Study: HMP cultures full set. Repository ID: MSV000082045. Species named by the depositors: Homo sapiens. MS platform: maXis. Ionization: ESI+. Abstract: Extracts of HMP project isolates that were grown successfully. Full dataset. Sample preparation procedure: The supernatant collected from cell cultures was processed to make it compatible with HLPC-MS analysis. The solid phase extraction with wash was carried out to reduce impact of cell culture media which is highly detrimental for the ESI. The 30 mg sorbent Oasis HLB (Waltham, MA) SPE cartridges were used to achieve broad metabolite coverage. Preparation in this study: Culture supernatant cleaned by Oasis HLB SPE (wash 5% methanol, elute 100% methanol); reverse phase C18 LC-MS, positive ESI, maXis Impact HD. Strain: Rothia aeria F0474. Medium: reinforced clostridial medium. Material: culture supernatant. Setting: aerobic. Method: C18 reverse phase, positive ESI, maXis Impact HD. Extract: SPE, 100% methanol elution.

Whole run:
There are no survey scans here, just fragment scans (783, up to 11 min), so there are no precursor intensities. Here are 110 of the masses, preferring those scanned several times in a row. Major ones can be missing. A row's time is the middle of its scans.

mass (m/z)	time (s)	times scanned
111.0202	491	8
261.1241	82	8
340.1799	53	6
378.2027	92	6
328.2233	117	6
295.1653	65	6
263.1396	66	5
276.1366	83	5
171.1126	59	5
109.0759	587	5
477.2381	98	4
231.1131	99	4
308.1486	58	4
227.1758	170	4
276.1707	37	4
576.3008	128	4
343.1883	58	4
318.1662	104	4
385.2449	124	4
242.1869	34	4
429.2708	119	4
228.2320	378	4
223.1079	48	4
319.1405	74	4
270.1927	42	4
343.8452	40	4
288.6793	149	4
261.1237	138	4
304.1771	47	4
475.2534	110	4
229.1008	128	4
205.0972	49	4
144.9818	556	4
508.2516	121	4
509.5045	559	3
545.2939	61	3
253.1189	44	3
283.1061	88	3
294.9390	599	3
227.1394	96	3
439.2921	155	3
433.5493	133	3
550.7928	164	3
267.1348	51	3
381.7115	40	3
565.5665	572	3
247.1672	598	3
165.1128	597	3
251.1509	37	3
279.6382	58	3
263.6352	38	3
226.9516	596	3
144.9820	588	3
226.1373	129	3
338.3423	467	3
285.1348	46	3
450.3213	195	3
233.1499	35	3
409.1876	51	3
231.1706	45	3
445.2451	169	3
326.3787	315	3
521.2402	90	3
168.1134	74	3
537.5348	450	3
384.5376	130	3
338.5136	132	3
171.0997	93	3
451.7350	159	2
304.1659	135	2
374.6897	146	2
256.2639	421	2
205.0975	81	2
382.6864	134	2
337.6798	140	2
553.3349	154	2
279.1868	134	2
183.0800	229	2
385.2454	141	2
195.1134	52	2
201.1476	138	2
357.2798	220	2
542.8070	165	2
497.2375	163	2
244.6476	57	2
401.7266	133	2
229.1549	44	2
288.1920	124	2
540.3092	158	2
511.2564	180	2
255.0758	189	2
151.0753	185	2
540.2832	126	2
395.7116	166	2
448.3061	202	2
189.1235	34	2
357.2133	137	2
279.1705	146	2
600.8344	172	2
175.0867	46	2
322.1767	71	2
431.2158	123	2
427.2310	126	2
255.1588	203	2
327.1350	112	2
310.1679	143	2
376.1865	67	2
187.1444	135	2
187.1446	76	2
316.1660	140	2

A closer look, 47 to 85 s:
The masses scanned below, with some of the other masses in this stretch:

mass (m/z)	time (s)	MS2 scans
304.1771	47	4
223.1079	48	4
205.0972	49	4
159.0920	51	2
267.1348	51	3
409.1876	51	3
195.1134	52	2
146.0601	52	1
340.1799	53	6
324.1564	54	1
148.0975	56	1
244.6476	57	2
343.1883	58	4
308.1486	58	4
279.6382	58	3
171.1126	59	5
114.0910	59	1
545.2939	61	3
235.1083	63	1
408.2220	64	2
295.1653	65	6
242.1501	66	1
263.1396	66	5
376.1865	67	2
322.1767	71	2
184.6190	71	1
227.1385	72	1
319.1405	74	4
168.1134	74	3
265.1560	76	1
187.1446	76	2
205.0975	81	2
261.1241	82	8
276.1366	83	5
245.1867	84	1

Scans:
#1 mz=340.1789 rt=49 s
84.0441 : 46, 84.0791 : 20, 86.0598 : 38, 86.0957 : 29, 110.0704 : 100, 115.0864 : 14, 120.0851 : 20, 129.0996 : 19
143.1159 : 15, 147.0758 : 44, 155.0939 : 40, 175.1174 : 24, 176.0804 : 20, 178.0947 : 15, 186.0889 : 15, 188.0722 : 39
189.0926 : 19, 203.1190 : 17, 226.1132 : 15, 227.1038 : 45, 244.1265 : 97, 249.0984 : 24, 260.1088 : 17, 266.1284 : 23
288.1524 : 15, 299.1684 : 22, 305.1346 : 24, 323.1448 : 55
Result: [M+H]+ of C18H21N5O2; best candidate, uncertain: Alogliptin, Cn1c(=O)cc(N2CCCC(N)C2)n(Cc2ccccc2C#N)c1=O. This scan alone may not settle the call. (p = 0.51).
Structure candidates for C18H21N5O2 [M+H]+, most likely first: Alogliptin, Cn1c(=O)cc(N2CCCC(N)C2)n(Cc2ccccc2C#N)c1=O 51%; something else 49%
Peaks: 266.1284 = C16H16N3O+; 249.0984 = C14H11N5+•; 227.1038 = C13H13N3O+•; 186.0889 = C10H10N4+•; 176.0804 = C9H10N3O+; 175.1174 = C6H15N4O2+; 115.0864 = C5H11N2O+; 110.0704 = C5H8N3+; 86.0957 = C5H12N+; 86.0598 = C4H8NO+; 84.0441 = C4H6NO+

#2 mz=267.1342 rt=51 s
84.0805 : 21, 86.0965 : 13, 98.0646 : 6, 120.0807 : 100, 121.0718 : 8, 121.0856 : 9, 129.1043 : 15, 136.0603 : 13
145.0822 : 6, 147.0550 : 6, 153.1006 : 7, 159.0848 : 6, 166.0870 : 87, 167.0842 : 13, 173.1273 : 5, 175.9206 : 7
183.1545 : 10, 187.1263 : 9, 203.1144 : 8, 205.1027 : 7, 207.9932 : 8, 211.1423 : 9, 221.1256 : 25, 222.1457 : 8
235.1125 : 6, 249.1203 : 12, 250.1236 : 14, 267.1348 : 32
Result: [M+H]+ of C13H18N2O4; a weak lead is H-Thr-Phe-OH, CC(O)C(N)C(=O)NC(Cc1ccccc1)C(=O)O or something close to it. (p = 0.60).
Structure candidates for C13H18N2O4 [M+H]+, most likely first: H-Thr-Phe-OH, CC(O)C(N)C(=O)NC(Cc1ccccc1)C(=O)O 26%; something else 74%
Peaks: 267.1348 = C13H19N2O4+ precursor; 211.1423 = C11H19N2O2+; 166.0870 = C9H12NO2+; 153.1006 = C8H13N2O+; 147.0550 = C8H7N2O+; 136.0603 = C4H10NO4+; 86.0965 = C5H12N+; 84.0805 = C5H10N+

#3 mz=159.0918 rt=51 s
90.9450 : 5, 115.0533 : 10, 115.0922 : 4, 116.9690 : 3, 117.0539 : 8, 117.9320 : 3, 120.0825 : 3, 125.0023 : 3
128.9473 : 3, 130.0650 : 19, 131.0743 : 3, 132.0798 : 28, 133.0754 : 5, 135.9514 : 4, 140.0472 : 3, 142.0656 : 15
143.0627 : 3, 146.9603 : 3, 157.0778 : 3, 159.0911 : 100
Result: Ion C10H11N2+, likely [M+H]+ of C10H10N2; structure open. This scan alone may not settle the call. (p = 0.91).
Structure candidates for C10H10N2 [M+H]+, most likely first: 1,5-Naphthalenediamine, Nc1cccc2c(N)cccc12 32%; something else 68%
Peaks: 159.0911 = C10H11N2+ precursor; 142.0656 = C10H8N+; 133.0754 = C8H9N2+; 132.0798 = C9H10N+; 130.0650 = C9H8N+; 115.0533 = C9H7+

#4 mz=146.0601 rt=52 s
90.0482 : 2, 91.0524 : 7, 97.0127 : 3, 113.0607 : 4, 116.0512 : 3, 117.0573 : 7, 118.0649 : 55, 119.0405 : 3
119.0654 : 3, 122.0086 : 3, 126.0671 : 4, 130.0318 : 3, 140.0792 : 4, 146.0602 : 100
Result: Ion formula C9H8NO+; adduct and structure open. This scan alone may not settle the call. (p = 0.97).
Peaks: 146.0602 = C9H8NO+ precursor; 118.0649 = C8H8N+; 117.0573 = C8H7N+•

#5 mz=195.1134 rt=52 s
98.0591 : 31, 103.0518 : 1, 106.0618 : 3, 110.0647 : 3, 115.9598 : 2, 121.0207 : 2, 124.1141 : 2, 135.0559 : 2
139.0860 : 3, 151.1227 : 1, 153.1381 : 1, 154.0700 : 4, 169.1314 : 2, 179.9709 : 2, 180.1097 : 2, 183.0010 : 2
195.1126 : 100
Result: Ion formula C10H15N2O2+; adduct and structure open. This scan alone may not settle the call. (p = 0.92).
Peaks: 195.1126 = C10H15N2O2+ precursor; 151.1227 = C9H15N2+; 139.0860 = C7H11N2O+; 135.0559 = C7H7N2O+; 98.0591 = C5H8NO+

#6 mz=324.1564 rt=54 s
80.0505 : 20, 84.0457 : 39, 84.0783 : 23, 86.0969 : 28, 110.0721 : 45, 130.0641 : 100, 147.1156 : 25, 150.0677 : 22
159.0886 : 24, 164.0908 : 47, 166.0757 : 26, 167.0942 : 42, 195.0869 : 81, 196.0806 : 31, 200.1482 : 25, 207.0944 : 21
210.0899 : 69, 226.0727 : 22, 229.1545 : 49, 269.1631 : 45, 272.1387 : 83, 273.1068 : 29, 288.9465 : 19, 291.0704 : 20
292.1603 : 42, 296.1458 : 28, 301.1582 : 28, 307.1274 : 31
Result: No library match. Formula: undetermined. Mass differences fit NH3 to 307.1274. Small ions: 86.0969 C5H12N+, 80.0505 C5H6N+. Possible markers: 86.0969 (leucine or isoleucine immonium).

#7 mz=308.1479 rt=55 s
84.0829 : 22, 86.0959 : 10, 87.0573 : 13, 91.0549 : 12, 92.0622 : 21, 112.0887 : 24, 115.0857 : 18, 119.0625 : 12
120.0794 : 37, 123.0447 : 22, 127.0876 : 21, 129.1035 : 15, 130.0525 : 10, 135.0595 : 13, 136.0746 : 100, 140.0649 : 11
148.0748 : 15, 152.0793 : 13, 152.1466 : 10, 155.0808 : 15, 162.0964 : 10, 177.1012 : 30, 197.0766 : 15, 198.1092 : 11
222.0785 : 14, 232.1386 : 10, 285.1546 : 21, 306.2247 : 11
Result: Ion formula C16H22NO5+; adduct and structure open. This scan alone may not settle the call.

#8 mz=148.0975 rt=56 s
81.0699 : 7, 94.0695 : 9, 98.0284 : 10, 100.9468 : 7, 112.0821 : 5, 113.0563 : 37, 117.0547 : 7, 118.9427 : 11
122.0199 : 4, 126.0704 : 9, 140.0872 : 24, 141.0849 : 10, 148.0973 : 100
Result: Best ion formula, uncertain: C6H14NO3+. This scan alone may not settle the call.

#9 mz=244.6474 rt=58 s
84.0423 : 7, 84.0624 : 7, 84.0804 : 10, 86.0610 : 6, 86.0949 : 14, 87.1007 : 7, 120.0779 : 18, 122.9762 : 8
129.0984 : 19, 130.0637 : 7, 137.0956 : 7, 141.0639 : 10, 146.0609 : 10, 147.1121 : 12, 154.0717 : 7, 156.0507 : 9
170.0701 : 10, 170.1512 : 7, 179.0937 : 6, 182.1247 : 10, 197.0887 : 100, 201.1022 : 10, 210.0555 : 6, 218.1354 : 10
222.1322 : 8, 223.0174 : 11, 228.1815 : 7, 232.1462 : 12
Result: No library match. Formula: undetermined.

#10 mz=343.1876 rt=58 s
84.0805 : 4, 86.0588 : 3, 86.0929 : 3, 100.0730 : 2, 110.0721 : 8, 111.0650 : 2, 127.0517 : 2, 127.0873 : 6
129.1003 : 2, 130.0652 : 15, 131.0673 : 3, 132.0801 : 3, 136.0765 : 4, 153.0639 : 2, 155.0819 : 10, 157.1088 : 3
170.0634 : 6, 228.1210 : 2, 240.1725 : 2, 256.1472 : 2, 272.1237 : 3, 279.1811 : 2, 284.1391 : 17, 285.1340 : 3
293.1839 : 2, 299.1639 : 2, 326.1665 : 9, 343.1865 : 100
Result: [M+H]+ of C17H22N6O2; a weak lead is NC(N)=NCCCC1NC(=O)C(Cc2c[nH]c3ccccc23)NC1=O or something close to it. This scan alone may not settle the call. (p = 0.57).
Peaks: 343.1865 = C17H23N6O2+ precursor; 285.1340 = C15H17N4O2+; 284.1391 = C16H18N3O2+; 157.1088 = C6H13N4O+; 155.0819 = C7H11N2O2+; 153.0639 = C5H7N5O+•; 136.0765 = C8H10NO+; 132.0801 = C9H10N+; 130.0652 = C9H8N+; 127.0873 = C6H11N2O+; 111.0650 = C4H7N4+; 84.0805 = C5H10N+

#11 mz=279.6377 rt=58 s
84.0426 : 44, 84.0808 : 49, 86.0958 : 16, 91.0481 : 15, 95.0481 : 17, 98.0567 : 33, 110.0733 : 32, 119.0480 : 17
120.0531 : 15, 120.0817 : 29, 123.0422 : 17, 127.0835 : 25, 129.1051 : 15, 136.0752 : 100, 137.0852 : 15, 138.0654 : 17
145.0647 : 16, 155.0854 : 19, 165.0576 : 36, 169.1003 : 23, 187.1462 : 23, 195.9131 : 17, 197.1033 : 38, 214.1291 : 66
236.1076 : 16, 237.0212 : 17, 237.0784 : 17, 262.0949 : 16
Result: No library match. Formula: undetermined.

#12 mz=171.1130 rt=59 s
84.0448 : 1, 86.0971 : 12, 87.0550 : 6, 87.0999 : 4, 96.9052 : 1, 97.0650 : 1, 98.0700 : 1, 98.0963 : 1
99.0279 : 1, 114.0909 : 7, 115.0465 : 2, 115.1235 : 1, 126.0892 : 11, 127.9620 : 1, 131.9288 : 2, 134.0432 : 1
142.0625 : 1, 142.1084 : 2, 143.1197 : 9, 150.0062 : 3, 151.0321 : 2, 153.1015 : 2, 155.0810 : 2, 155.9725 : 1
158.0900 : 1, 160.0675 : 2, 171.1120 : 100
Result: Ion formula C8H15N2O2+; adduct and structure open. This scan alone may not settle the call.

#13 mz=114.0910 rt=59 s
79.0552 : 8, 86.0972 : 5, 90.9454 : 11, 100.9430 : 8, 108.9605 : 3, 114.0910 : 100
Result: Ion formula C6H12NO+; adduct and structure open.

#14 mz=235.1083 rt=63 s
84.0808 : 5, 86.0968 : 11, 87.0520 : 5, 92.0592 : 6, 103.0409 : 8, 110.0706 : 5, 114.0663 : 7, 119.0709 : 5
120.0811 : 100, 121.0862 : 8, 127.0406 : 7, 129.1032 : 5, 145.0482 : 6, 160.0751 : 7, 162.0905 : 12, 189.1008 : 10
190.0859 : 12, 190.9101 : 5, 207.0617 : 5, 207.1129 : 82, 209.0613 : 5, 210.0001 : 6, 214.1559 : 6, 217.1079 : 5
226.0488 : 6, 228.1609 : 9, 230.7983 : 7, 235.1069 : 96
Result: [M+H]+ of C12H14N2O3; a weak lead is CYCLO(-PHE-SER), O=C1NC(Cc2ccccc2)C(=O)NC1CO or something close to it. (p = 0.67). Class: Carboxylic acids and derivatives.
Peaks: 235.1069 = C12H15N2O3+ precursor; 207.1129 = C11H15N2O2+; 190.0859 = C11H12NO2+; 189.1008 = C11H13N2O+; 162.0905 = C10H12NO+; 160.0751 = C10H10NO+; 119.0709 = C5H11O3+; 84.0808 = C5H10N+

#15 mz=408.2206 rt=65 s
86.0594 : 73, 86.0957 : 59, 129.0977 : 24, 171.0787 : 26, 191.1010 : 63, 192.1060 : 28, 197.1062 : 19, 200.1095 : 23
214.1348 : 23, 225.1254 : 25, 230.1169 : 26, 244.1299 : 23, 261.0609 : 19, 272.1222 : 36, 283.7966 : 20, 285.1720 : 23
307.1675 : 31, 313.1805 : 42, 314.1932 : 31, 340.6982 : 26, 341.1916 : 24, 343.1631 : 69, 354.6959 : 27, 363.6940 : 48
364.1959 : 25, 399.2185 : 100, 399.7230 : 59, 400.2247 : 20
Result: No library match. Formula: undetermined. Small ions: 86.0957 C5H12N+, 86.0594 C4H8NO+. Possible markers: 86.0957 (leucine or isoleucine immonium).

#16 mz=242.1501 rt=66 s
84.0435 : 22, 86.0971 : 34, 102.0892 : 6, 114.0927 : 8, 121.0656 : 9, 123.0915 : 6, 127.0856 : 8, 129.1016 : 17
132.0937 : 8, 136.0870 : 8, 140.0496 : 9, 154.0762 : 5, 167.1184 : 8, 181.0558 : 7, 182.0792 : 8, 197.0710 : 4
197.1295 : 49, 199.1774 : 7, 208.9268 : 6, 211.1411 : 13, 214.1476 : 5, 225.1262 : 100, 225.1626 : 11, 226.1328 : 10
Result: Ion formula C11H20N3O3+; adduct and structure open. This scan alone may not settle the call.

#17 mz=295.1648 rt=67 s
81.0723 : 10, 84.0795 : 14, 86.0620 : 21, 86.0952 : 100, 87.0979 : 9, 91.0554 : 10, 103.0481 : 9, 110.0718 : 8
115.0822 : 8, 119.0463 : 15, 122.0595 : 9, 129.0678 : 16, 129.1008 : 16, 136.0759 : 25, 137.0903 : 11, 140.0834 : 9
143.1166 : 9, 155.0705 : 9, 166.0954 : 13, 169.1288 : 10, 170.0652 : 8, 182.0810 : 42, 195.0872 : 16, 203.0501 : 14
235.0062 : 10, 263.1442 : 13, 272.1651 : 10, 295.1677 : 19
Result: [M+H]+ of C15H22N2O4; a weak lead is H-Leu-Tyr-OH, CC(C)CC(N)C(=O)NC(Cc1ccc(O)cc1)C(=O)O or something close to it. (p = 0.58).
Structure candidates for C15H22N2O4 [M+H]+, most likely first: H-Leu-Tyr-OH, CC(C)CC(N)C(=O)NC(Cc1ccc(O)cc1)C(=O)O 21%; Ile-Tyr, CCC(C)C(N)C(=O)NC(Cc1ccc(O)cc1)C(=O)O 4%; something else 75%
Peaks: 295.1677 = C15H23N2O4+ precursor; 195.0872 = C10H13NO3+•; 182.0810 = C9H12NO3+; 155.0705 = C8H11O3+; 143.1166 = C7H15N2O+; 136.0759 = C8H10NO+; 129.1008 = C6H13N2O+; 122.0595 = C7H8NO+; 86.0952 = C5H12N+; 84.0795 = C5H10N+

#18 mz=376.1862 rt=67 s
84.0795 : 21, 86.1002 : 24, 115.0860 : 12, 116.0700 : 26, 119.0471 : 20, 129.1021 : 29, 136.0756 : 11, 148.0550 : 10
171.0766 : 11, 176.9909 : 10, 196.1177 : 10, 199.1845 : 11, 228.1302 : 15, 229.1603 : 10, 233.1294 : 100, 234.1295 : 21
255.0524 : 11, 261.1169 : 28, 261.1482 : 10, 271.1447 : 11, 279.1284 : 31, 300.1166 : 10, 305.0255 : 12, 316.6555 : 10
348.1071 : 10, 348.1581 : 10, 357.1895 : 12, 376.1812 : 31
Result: [M+H]+ of C19H25N3O5; a weak lead is Pro-Tyr-Pro, O=C(NC(Cc1ccc(O)cc1)C(=O)N1CCCC1C(=O)O)C1CCCN1 or something close to it. This scan alone may not settle the call. (p = 0.55).
Peaks: 376.1812 = C19H26N3O5+ precursor; 271.1447 = C16H19N2O2+; 261.1482 = C16H21O3+; 233.1294 = C13H17N2O2+; 196.1177 = C7H18NO5+; 171.0766 = C7H11N2O3+; 136.0756 = C8H10NO+; 129.1021 = C6H13N2O+; 119.0471 = C6H5N3+•; 116.0700 = C5H10NO2+; 115.0860 = C5H11N2O+; 84.0795 = C5H10N+

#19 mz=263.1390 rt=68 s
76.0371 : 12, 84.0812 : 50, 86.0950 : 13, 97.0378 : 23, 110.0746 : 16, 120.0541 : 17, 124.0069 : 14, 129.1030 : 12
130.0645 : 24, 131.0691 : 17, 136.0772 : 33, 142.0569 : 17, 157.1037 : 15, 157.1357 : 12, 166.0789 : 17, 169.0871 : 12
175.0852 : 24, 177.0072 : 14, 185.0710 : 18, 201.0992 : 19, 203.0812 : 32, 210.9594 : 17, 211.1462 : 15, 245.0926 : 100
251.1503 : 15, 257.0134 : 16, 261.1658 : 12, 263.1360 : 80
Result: Best ion formula, uncertain: C14H19N2O3+. This scan alone may not settle the call.

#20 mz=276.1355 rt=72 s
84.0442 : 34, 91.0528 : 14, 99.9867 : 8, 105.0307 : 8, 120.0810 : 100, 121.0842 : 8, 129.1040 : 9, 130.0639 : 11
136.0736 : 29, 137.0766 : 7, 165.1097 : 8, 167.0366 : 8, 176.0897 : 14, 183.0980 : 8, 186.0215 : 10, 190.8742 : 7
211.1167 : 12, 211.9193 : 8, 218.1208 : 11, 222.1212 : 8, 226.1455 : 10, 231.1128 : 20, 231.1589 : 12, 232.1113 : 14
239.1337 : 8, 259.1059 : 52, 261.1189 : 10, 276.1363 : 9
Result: Ion C14H18N3O3+, likely [M+H]+ of C14H17N3O3; structure open. This scan alone may not settle the call. (p = 0.86).
Peaks: 276.1363 = C14H18N3O3+ precursor; 259.1059 = C14H15N2O3+; 231.1128 = C13H15N2O2+; 130.0639 = C9H8N+; 91.0528 = C7H7+; 84.0442 = C4H6NO+

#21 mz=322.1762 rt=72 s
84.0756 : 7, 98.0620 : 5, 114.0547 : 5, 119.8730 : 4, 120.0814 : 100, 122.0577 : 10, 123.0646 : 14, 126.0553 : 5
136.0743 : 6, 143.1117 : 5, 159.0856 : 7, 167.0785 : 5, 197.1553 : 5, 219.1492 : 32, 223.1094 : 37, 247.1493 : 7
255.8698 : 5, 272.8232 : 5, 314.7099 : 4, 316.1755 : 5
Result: Ion C16H24N3O4+, likely [M+H]+ of C16H23N3O4; structure open. (p = 0.90).
Structure candidates for C16H23N3O4 [M+H]+, most likely first: Phe-Val-Gly, CC(C)C(NC(=O)C(N)Cc1ccccc1)C(=O)NCC(=O)O 18%; Phe-Gly-Val, CC(C)C(NC(=O)CNC(=O)C(N)Cc1ccccc1)C(=O)O 4%; Val-Phe-Gly, CC(C)C(N)C(=O)NC(Cc1ccccc1)C(=O)NCC(=O)O 4%; something else 74%
Peaks: 223.1094 = C14H13N3+•; 219.1492 = C13H19N2O+; 136.0743 = C8H10NO+; 126.0553 = C6H8NO2+; 123.0646 = C4H11O4+; 114.0547 = C5H8NO2+

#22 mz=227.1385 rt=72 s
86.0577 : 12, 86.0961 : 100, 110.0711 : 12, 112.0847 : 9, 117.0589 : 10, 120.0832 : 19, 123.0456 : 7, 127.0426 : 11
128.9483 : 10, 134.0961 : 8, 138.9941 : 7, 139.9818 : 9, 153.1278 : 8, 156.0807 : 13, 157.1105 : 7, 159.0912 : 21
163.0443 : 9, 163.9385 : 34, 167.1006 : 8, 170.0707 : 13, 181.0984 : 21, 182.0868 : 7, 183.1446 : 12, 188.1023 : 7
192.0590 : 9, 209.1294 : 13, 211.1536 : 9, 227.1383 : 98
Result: Best ion formula, uncertain: C11H19N2O3+. (p = 0.63).
Peaks: 227.1383 = C11H19N2O3+ precursor; 209.1294 = C11H17N2O2+; 159.0912 = C10H11N2+; 156.0807 = C11H10N+; 153.1278 = C10H17O+; 134.0961 = C9H12N+; 86.0961 = C5H12N+

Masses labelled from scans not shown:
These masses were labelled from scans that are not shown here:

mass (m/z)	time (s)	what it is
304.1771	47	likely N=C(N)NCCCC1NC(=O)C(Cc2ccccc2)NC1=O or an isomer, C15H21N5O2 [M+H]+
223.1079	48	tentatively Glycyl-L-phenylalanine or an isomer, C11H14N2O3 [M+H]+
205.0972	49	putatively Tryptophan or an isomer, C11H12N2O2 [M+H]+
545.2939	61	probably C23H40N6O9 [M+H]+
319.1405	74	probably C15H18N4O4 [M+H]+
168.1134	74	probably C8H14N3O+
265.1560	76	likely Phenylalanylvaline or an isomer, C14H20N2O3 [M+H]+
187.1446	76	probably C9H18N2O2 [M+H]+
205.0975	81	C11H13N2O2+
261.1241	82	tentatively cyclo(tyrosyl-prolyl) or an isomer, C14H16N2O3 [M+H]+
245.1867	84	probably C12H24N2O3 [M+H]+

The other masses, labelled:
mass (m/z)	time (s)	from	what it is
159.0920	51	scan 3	probably C10H10N2 [M+H]+
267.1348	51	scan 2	tentatively H-Thr-Phe-OH or an isomer, C13H18N2O4 [M+H]+
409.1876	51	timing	probably [2M+H]+ of the molecule that gives 205.0972 (putatively Tryptophan or an isomer)
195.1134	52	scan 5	probably C10H15N2O2+
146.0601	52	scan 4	probably C9H8NO+
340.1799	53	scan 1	tentatively Alogliptin, C18H21N5O2 [M+H]+
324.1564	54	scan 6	not assigned
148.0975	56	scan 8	tentatively C6H14NO3+
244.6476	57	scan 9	not assigned
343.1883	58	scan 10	tentatively NC(N)=NCCCC1NC(=O)C(Cc2c[nH]c3ccccc23)NC1=O or an isomer, C17H22N6O2 [M+H]+
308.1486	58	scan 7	probably C16H22NO5+
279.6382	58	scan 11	not assigned
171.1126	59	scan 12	probably C8H15N2O2+
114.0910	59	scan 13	probably C6H12NO+
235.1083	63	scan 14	tentatively CYCLO(-PHE-SER) or an isomer, C12H14N2O3 [M+H]+
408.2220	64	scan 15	not assigned
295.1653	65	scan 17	tentatively H-Leu-Tyr-OH or an isomer, C15H22N2O4 [M+H]+
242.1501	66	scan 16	probably C11H20N3O3+
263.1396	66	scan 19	tentatively C14H19N2O3+
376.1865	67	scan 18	tentatively Pro-Tyr-Pro or an isomer, C19H25N3O5 [M+H]+
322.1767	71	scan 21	probably C16H23N3O4 [M+H]+
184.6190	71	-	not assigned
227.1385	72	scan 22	tentatively C11H19N2O3+
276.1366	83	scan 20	probably C14H17N3O3 [M+H]+

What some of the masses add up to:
- At 49 s, 2 masses probably come from one molecule, putatively Tryptophan or an isomer (C11H12N2O2): 205.0972 [M+H]+ and 409.1876 [2M+H]+.